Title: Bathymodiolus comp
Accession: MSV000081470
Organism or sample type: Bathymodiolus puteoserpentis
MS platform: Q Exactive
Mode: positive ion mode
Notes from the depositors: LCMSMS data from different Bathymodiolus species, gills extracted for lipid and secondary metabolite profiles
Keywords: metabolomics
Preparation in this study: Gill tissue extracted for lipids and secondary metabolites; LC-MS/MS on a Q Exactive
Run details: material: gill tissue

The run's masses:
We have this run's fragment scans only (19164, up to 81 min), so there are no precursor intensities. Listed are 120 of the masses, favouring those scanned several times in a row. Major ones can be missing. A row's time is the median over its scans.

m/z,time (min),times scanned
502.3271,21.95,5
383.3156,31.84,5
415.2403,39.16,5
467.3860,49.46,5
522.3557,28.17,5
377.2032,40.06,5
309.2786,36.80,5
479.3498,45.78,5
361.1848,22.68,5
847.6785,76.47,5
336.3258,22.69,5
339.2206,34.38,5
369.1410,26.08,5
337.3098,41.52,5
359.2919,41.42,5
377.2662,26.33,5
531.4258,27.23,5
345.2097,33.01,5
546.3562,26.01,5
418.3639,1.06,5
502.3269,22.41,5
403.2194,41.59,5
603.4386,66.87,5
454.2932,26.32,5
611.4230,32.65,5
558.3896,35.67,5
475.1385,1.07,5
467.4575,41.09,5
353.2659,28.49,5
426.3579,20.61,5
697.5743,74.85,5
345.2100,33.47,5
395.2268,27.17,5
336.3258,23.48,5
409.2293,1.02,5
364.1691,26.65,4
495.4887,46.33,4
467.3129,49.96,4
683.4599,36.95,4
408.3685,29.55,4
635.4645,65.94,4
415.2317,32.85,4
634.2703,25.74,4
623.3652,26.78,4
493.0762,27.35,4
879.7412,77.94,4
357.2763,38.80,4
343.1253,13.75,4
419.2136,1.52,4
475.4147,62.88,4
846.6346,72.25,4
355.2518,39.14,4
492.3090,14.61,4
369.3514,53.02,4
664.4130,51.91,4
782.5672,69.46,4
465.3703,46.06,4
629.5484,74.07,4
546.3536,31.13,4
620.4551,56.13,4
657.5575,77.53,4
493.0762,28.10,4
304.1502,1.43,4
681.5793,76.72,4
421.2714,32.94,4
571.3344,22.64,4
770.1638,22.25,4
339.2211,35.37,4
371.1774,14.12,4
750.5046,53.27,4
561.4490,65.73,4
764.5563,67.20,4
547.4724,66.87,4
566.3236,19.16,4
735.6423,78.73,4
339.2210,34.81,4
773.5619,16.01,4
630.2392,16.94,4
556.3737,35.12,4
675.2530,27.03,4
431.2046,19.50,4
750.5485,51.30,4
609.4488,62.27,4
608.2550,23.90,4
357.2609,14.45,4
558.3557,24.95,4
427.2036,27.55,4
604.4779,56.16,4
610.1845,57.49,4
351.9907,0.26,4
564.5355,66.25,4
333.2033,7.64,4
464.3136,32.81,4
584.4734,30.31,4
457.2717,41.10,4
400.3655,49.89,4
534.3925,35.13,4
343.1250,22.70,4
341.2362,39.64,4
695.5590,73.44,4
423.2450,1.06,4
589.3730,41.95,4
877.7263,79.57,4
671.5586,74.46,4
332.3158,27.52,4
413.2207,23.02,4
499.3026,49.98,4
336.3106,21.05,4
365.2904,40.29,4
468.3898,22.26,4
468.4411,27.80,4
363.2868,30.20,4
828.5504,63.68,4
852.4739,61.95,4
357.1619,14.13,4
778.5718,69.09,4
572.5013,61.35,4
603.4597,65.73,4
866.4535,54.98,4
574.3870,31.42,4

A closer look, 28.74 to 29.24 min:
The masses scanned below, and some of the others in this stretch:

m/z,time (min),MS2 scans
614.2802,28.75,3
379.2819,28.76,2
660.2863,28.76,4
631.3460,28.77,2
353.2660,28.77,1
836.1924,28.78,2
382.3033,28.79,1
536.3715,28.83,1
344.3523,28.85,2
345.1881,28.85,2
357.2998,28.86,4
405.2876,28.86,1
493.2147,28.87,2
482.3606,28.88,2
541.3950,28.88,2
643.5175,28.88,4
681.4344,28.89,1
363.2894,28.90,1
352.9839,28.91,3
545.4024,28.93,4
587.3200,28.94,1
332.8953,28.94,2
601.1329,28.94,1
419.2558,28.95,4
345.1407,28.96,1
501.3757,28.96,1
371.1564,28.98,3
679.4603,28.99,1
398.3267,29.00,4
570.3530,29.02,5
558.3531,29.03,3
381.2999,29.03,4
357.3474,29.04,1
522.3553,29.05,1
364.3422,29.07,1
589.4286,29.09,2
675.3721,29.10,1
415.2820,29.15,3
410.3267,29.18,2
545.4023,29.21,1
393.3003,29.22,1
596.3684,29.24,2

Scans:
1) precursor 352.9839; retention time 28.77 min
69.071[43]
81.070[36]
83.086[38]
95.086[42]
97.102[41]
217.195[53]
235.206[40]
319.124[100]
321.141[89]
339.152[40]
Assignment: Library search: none. No confident formula. Small ions: 97.102 C7H13+, 95.086 C7H11+, 83.086 C6H11+, 81.070 C6H9+, 69.071 C5H9+.

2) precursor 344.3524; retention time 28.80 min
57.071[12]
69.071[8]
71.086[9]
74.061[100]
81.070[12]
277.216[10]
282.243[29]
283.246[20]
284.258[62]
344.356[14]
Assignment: Best ion formula, uncertain: C21H46NO2+. Confidence 0.51.
Peak assignments:
- 344.356: precursor
- 81.070: C6H9+
- 74.061: C3H8NO+
- 71.086: C5H11+
- 69.071: C5H9+
- 57.071: C4H9+

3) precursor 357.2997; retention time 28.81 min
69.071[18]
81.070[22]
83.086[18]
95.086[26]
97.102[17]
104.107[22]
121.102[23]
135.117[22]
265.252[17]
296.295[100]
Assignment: The ion is C21H41O4+. Confidence 1.00.
Peak assignments:
- 265.252: C18H33O+ (loss of C3H8O3)
- 135.117: C10H15+
- 121.102: C9H13+
- 97.102: C7H13+
- 95.086: C7H11+
- 83.086: C6H11+
- 81.070: C6H9+
- 69.071: C5H9+

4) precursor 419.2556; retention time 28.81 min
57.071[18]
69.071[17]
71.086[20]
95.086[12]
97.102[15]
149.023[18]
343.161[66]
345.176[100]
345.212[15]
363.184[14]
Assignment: The ion is C23H40KO4+. Another ion of the same compound would help confirm this.

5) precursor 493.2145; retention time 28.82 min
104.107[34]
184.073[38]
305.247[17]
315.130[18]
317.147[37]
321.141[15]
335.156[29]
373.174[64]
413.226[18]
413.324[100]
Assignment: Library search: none. No confident formula. Small ions: 104.107 C5H14NO+. Possible markers: 104.107 (choline).

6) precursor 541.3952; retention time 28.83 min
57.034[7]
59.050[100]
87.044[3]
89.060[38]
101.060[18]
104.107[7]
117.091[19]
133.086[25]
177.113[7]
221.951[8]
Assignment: Likely PPG (9), CC(O)COC(C)COC(C)COC(C)COC(C)COC(C)COC(C)COC(C)COC(C)CO or a close isomer (C27H56O10, [M+H]+). Confidence 0.77. Likely class: Organooxygen compounds.
Ranked candidates for C27H56O10 [M+H]+:
- PPG (9), CC(O)COC(C)COC(C)COC(C)COC(C)COC(C)COC(C)COC(C)COC(C)CO, p=49%
- not listed, p=51%
Peak assignments:
- 177.113: C8H17O4+
- 133.086: C6H13O3+
- 117.091: C6H13O2+
- 101.060: C5H9O2+
- 89.060: C4H9O2+
- 59.050: C3H7O+
- 57.034: C3H5O+

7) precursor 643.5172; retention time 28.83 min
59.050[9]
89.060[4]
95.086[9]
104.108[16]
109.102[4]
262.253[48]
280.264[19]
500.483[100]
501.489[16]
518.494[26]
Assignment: Tentatively CCCCCCCCCC=CCCC=CC(O)C(COP(=O)(O)CCN)NC(=O)CCCCCCCCCCCCCCC or a related isomer (C36H71N2O5P, [M+H]+). Confidence 0.52. Likely class: Sphingolipids.
Ranked candidates for C36H71N2O5P [M+H]+:
- CCCCCCCCCC=CCCC=CC(O)C(COP(=O)(O)CCN)NC(=O)CCCCCCCCCCCCCCC, p=37%
- not listed, p=63%
Peak assignments:
- 518.494: C34H64NO2+
- 500.483: C34H62NO+
- 280.264: C18H34NO+
- 109.102: C8H13+
- 104.108: C5H14NO+
- 95.086: C7H11+
- 59.050: C3H7O+

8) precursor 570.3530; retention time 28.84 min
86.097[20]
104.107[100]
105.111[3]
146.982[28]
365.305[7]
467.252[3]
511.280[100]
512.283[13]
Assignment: Tentatively the lipid LPC 20:2 (C28H54NO7P, [M+Na]+). Confidence 0.54.
Peak assignments:
- 511.280: C25H45NaO7P+ (loss of C3H9N)
- 146.982: C2H5NaO4P+
- 104.107: C5H14NO+
- 86.097: C5H12N+

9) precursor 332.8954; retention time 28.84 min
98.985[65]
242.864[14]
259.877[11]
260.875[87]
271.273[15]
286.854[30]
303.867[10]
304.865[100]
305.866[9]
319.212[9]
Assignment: Likely inorganic or metal-containing ion. Confidence 0.80.

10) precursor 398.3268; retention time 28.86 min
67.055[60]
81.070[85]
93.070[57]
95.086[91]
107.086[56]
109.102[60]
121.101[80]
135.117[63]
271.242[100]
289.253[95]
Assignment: The ion is C23H44NO4+. Confidence 1.00.
Peak assignments:
- 289.253: C20H33O+
- 135.117: C10H15+
- 121.101: C9H13+
- 109.102: C8H13+
- 107.086: C8H11+
- 95.086: C7H11+
- 93.070: C7H9+
- 81.070: C6H9+
- 67.055: C5H7+

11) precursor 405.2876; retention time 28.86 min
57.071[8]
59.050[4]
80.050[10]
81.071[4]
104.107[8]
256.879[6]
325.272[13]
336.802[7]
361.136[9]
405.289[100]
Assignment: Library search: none. No confident formula. Small ions: 104.107 C5H14NO+, 81.071 C6H9+, 80.050 C5H6N+, 59.050 C3H7O+, 57.071 C4H9+. Possible markers: 104.107 (choline).

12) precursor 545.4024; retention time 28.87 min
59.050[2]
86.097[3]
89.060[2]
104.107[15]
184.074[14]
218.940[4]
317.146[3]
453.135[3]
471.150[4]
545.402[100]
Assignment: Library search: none. No confident formula. Small ions: 104.107 C5H14NO+, 89.060 C4H9O2+, 86.097 C5H12N+, 59.050 C3H7O+. Possible markers: 104.107 (choline), 89.060 (polyethylene glycol unit).

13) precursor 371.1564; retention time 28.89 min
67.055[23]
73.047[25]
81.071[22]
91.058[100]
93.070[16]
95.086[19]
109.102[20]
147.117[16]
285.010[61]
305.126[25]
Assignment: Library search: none. No confident formula. Small ions: 147.117 C11H15+, 109.102 C8H13+, 95.086 C7H11+, 93.070 C7H9+, 81.071 C6H9+, 67.055 C5H7+.

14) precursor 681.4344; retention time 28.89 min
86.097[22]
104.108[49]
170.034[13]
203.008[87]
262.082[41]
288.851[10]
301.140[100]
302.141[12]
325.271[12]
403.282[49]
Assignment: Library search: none. No confident formula. Small ions: 104.108 C5H14NO+, 86.097 C5H12N+. Possible markers: 104.108 (choline), 86.097 (leucine or isoleucine immonium).

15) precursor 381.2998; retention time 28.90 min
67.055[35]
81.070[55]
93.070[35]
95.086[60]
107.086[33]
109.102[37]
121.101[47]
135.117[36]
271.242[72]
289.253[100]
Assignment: C23H41O4+; most likely C23H40O4 as [M+H]+. No structure assigned. Confidence 0.97.
Peak assignments:
- 289.253: C20H33O+ (loss of C3H8O3)
- 271.242: C20H31+
- 135.117: C10H15+
- 121.101: C9H13+
- 109.102: C8H13+
- 107.086: C8H11+
- 95.086: C7H11+
- 93.070: C7H9+
- 81.070: C6H9+
- 67.055: C5H7+

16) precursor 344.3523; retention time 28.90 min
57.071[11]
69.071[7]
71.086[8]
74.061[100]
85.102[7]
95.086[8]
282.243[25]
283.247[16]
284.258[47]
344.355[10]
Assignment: Best ion formula, uncertain: C21H46NO2+. Confidence 0.51.
Peak assignments:
- 344.355: precursor
- 95.086: C7H11+
- 85.102: C6H13+
- 74.061: C3H8NO+
- 71.086: C5H11+
- 69.071: C5H9+
- 57.071: C4H9+

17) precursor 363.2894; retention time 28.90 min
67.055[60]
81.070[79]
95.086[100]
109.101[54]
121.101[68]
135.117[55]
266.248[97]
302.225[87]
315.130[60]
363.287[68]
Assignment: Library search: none. No confident formula. Small ions: 135.117 C10H15+, 121.101 C9H13+, 109.101 C8H13+, 95.086 C7H11+, 81.070 C6H9+, 67.055 C5H7+.

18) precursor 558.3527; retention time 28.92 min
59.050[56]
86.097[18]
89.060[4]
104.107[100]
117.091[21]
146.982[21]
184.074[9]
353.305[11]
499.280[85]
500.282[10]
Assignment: C27H54NNaO7P+; most likely C27H54NO7P as [M+Na]+. No structure assigned. Confidence 0.96.
Peak assignments:
- 499.280: C24H45NaO7P+ (loss of C3H9N)
- 146.982: C2H5NaO4P+
- 117.091: C6H13O2+
- 104.107: C5H14NO+
- 86.097: C5H12N+
- 59.050: C3H7O+

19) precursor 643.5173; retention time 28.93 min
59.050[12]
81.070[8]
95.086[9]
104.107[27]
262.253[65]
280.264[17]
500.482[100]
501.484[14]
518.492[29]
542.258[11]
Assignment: The ion is C36H72N2O5P+.

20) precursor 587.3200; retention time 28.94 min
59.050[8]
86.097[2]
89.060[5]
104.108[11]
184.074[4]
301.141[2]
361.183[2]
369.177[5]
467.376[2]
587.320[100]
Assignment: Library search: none. No confident formula. Small ions: 104.108 C5H14NO+, 89.060 C4H9O2+, 86.097 C5H12N+. Possible markers: 104.108 (choline), 89.060 (polyethylene glycol unit).

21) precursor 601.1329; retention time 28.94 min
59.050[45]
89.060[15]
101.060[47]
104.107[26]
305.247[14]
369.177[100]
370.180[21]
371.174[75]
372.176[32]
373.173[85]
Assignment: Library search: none. No confident formula. Small ions: 104.107 C5H14NO+, 101.060 C5H9O2+, 89.060 C4H9O2+, 59.050 C3H7O+. Possible markers: 104.107 (choline), 89.060 (polyethylene glycol unit).

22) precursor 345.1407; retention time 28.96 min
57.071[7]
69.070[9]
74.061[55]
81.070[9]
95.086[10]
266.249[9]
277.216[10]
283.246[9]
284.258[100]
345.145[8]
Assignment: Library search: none. No confident formula. Small ions: 95.086 C7H11+, 81.070 C6H9+, 74.061 C3H8NO+, 69.070 C5H9+.

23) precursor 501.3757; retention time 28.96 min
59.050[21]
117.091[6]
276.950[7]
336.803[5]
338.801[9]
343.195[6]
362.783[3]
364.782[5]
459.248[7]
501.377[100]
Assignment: Best ion formula, uncertain: C26H54NaO7+. Another ion of the same compound would help confirm this.

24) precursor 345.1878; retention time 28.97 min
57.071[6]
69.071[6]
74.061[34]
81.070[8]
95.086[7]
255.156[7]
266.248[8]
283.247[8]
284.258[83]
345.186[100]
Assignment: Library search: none. No confident formula. Small ions: 95.086 C7H11+, 81.070 C6H9+, 74.061 C3H8NO+, 69.071 C5H9+.

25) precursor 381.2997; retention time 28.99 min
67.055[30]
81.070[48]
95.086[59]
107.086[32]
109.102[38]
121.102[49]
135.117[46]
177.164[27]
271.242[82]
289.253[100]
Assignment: Probably MG 20:3, C23H40O4, as [M+H]+. Confidence 0.78.
Peak assignments:
- 289.253: C20H33O+ (loss of C3H8O3)
- 271.242: C20H31+
- 177.164: C13H21+
- 135.117: C10H15+
- 121.102: C9H13+
- 109.102: C8H13+
- 107.086: C8H11+
- 95.086: C7H11+
- 81.070: C6H9+
- 67.055: C5H7+

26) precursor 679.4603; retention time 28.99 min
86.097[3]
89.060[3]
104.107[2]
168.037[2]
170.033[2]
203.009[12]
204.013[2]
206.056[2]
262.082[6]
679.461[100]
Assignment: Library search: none. No confident formula. Small ions: 104.107 C5H14NO+, 89.060 C4H9O2+, 86.097 C5H12N+. Possible markers: 104.107 (choline), 89.060 (polyethylene glycol unit), 86.097 (leucine or isoleucine immonium).

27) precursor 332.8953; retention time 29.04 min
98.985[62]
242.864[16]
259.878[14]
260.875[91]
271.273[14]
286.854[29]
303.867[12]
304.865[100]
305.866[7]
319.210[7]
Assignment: Likely inorganic or metal-containing ion. Confidence 0.80.

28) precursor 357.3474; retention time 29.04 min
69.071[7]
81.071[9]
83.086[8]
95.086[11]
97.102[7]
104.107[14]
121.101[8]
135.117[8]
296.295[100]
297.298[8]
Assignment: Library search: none. Ranked ion formulas (unconfirmed): C21H45N2O2+ 0.59. Top candidate: [M+H]+ of C21H44N2O2. Assuming C21H45N2O2+: peaks explained: 296.295 C19H38NO+, 135.117 C10H15+, 121.101 C9H13+, 104.107 C5H14NO+, 97.102 C7H13+, 95.086 C7H11+, 83.086 C6H11+, 81.071 C6H9+, 69.071 C5H9+.

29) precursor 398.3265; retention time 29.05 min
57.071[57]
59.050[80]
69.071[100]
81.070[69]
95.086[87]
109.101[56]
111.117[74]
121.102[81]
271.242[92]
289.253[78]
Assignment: The ion is C23H44NO4+. Confidence 1.00. Likely class: Glycerolipids.
Peak assignments:
- 289.253: C20H33O+
- 271.242: C20H31+
- 121.102: C9H13+
- 111.117: C8H15+
- 109.101: C8H13+
- 95.086: C7H11+
- 81.070: C6H9+
- 69.071: C5H9+
- 59.050: C3H7O+
- 57.071: C4H9+

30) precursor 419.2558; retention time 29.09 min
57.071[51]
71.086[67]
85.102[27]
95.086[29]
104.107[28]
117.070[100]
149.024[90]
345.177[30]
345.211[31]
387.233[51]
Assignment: Best ion formula, uncertain: C23H40KO4+. Another ion of the same compound would help confirm this. Confidence 0.67.
Peak assignments:
- 117.070: C9H9+
- 95.086: C7H11+
- 85.102: C6H13+
- 71.086: C5H11+
- 57.071: C4H9+

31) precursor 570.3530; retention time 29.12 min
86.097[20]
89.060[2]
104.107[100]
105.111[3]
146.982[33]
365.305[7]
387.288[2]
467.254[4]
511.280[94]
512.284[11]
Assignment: Tentatively the lipid LPC 20:2 (C28H54NO7P, [M+Na]+). Confidence 0.54.
Peak assignments:
- 511.280: C25H45NaO7P+ (loss of C3H9N)
- 146.982: C2H5NaO4P+
- 104.107: C5H14NO+
- 86.097: C5H12N+

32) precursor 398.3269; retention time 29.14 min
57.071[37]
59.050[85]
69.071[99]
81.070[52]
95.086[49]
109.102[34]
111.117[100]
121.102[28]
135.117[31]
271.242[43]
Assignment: Tentatively the lipid MG 20:3 (C23H40O4, [M+NH4]+). Confidence 0.67.
Peak assignments:
- 135.117: C10H15+
- 121.102: C9H13+
- 111.117: C8H15+
- 109.102: C8H13+
- 95.086: C7H11+
- 81.070: C6H9+
- 69.071: C5H9+
- 59.050: C3H7O+
- 57.071: C4H9+

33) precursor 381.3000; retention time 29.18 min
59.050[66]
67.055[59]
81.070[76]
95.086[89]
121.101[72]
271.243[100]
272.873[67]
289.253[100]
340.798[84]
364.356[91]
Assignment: Probably MG 20:3, C23H40O4, as [M+H]+. Confidence 0.78.
Peak assignments:
- 289.253: C20H33O+ (loss of C3H8O3)
- 271.243: C20H31+
- 121.101: C9H13+
- 95.086: C7H11+
- 81.070: C6H9+
- 67.055: C5H7+
- 59.050: C3H7O+

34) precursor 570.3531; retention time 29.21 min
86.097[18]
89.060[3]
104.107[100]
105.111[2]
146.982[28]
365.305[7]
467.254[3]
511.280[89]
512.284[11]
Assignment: Tentatively the lipid LPC 20:2 (C28H54NO7P, [M+Na]+). Confidence 0.54.
Peak assignments:
- 511.280: C25H45NaO7P+ (loss of C3H9N)
- 365.305: C23H41O3+
- 146.982: C2H5NaO4P+
- 104.107: C5H14NO+
- 86.097: C5H12N+

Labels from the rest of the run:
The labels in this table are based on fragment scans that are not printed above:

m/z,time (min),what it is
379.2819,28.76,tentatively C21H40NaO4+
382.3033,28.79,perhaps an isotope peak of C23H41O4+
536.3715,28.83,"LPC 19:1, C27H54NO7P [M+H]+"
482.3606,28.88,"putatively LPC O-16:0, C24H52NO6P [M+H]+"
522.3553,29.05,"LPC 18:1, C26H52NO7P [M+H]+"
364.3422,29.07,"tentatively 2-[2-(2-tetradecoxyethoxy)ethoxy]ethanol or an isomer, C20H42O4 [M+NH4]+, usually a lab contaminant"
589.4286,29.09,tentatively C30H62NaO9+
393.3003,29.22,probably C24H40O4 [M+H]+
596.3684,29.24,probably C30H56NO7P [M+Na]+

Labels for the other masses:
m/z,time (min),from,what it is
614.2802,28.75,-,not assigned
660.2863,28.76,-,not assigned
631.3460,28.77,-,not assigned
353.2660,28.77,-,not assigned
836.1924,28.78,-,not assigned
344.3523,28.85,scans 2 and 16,tentatively C21H46NO2+
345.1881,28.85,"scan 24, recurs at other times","not assigned (perhaps background, or a peak's tail)"
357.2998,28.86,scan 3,C21H41O4+
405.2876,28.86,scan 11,not assigned
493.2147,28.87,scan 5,not assigned
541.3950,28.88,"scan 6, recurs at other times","likely PPG (9) or an isomer, C27H56O10 [M+H]+, usually a lab contaminant (perhaps background, or a peak's tail)"
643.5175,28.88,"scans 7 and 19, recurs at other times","tentatively CCCCCCCCCC=CCCC=CC(O)C(COP(=O)(O)CCN)NC(=O)CCCCCCCCCCCCCCC or an isomer, C36H71N2O5P [M+H]+ (perhaps background, or a peak's tail)"
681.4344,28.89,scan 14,not assigned
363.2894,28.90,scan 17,not assigned
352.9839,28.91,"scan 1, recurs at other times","not assigned (perhaps background, or a peak's tail)"
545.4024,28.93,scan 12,not assigned
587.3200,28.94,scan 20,not assigned
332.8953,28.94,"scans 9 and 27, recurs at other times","probably an inorganic or metal-containing ion (perhaps background, or a peak's tail)"
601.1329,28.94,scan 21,not assigned
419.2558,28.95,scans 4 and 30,probably C23H40KO4+
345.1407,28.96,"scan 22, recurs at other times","not assigned (perhaps background, or a peak's tail)"
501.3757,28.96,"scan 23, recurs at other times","tentatively C26H54NaO7+ (perhaps background, or a peak's tail)"
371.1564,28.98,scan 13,not assigned
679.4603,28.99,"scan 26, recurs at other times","not assigned (perhaps background, or a peak's tail)"
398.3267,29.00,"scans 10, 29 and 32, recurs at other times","tentatively MG 20:3, C23H40O4 [M+NH4]+ (perhaps background, or a peak's tail)"
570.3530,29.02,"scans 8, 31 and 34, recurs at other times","tentatively LPC 20:2, C28H54NO7P [M+Na]+ (perhaps background, or a peak's tail)"
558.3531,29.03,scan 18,probably C27H54NO7P [M+Na]+
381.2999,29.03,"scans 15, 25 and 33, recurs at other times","likely MG 20:3, C23H40O4 [M+H]+ (perhaps background, or a peak's tail)"
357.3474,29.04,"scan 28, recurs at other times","not assigned (perhaps background, or a peak's tail)"
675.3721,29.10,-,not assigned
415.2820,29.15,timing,probably [M+Na]+ of the molecule that gives 393.3003 (C24H40O4)
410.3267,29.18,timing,probably [M+NH4]+ of the molecule that gives 393.3003 (C24H40O4)
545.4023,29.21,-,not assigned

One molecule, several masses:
- At 29.22 min, 3 masses probably come from one molecule, C24H40O4: 393.3003 [M+H]+, 415.2820 [M+Na]+ and 410.3267 [M+NH4]+.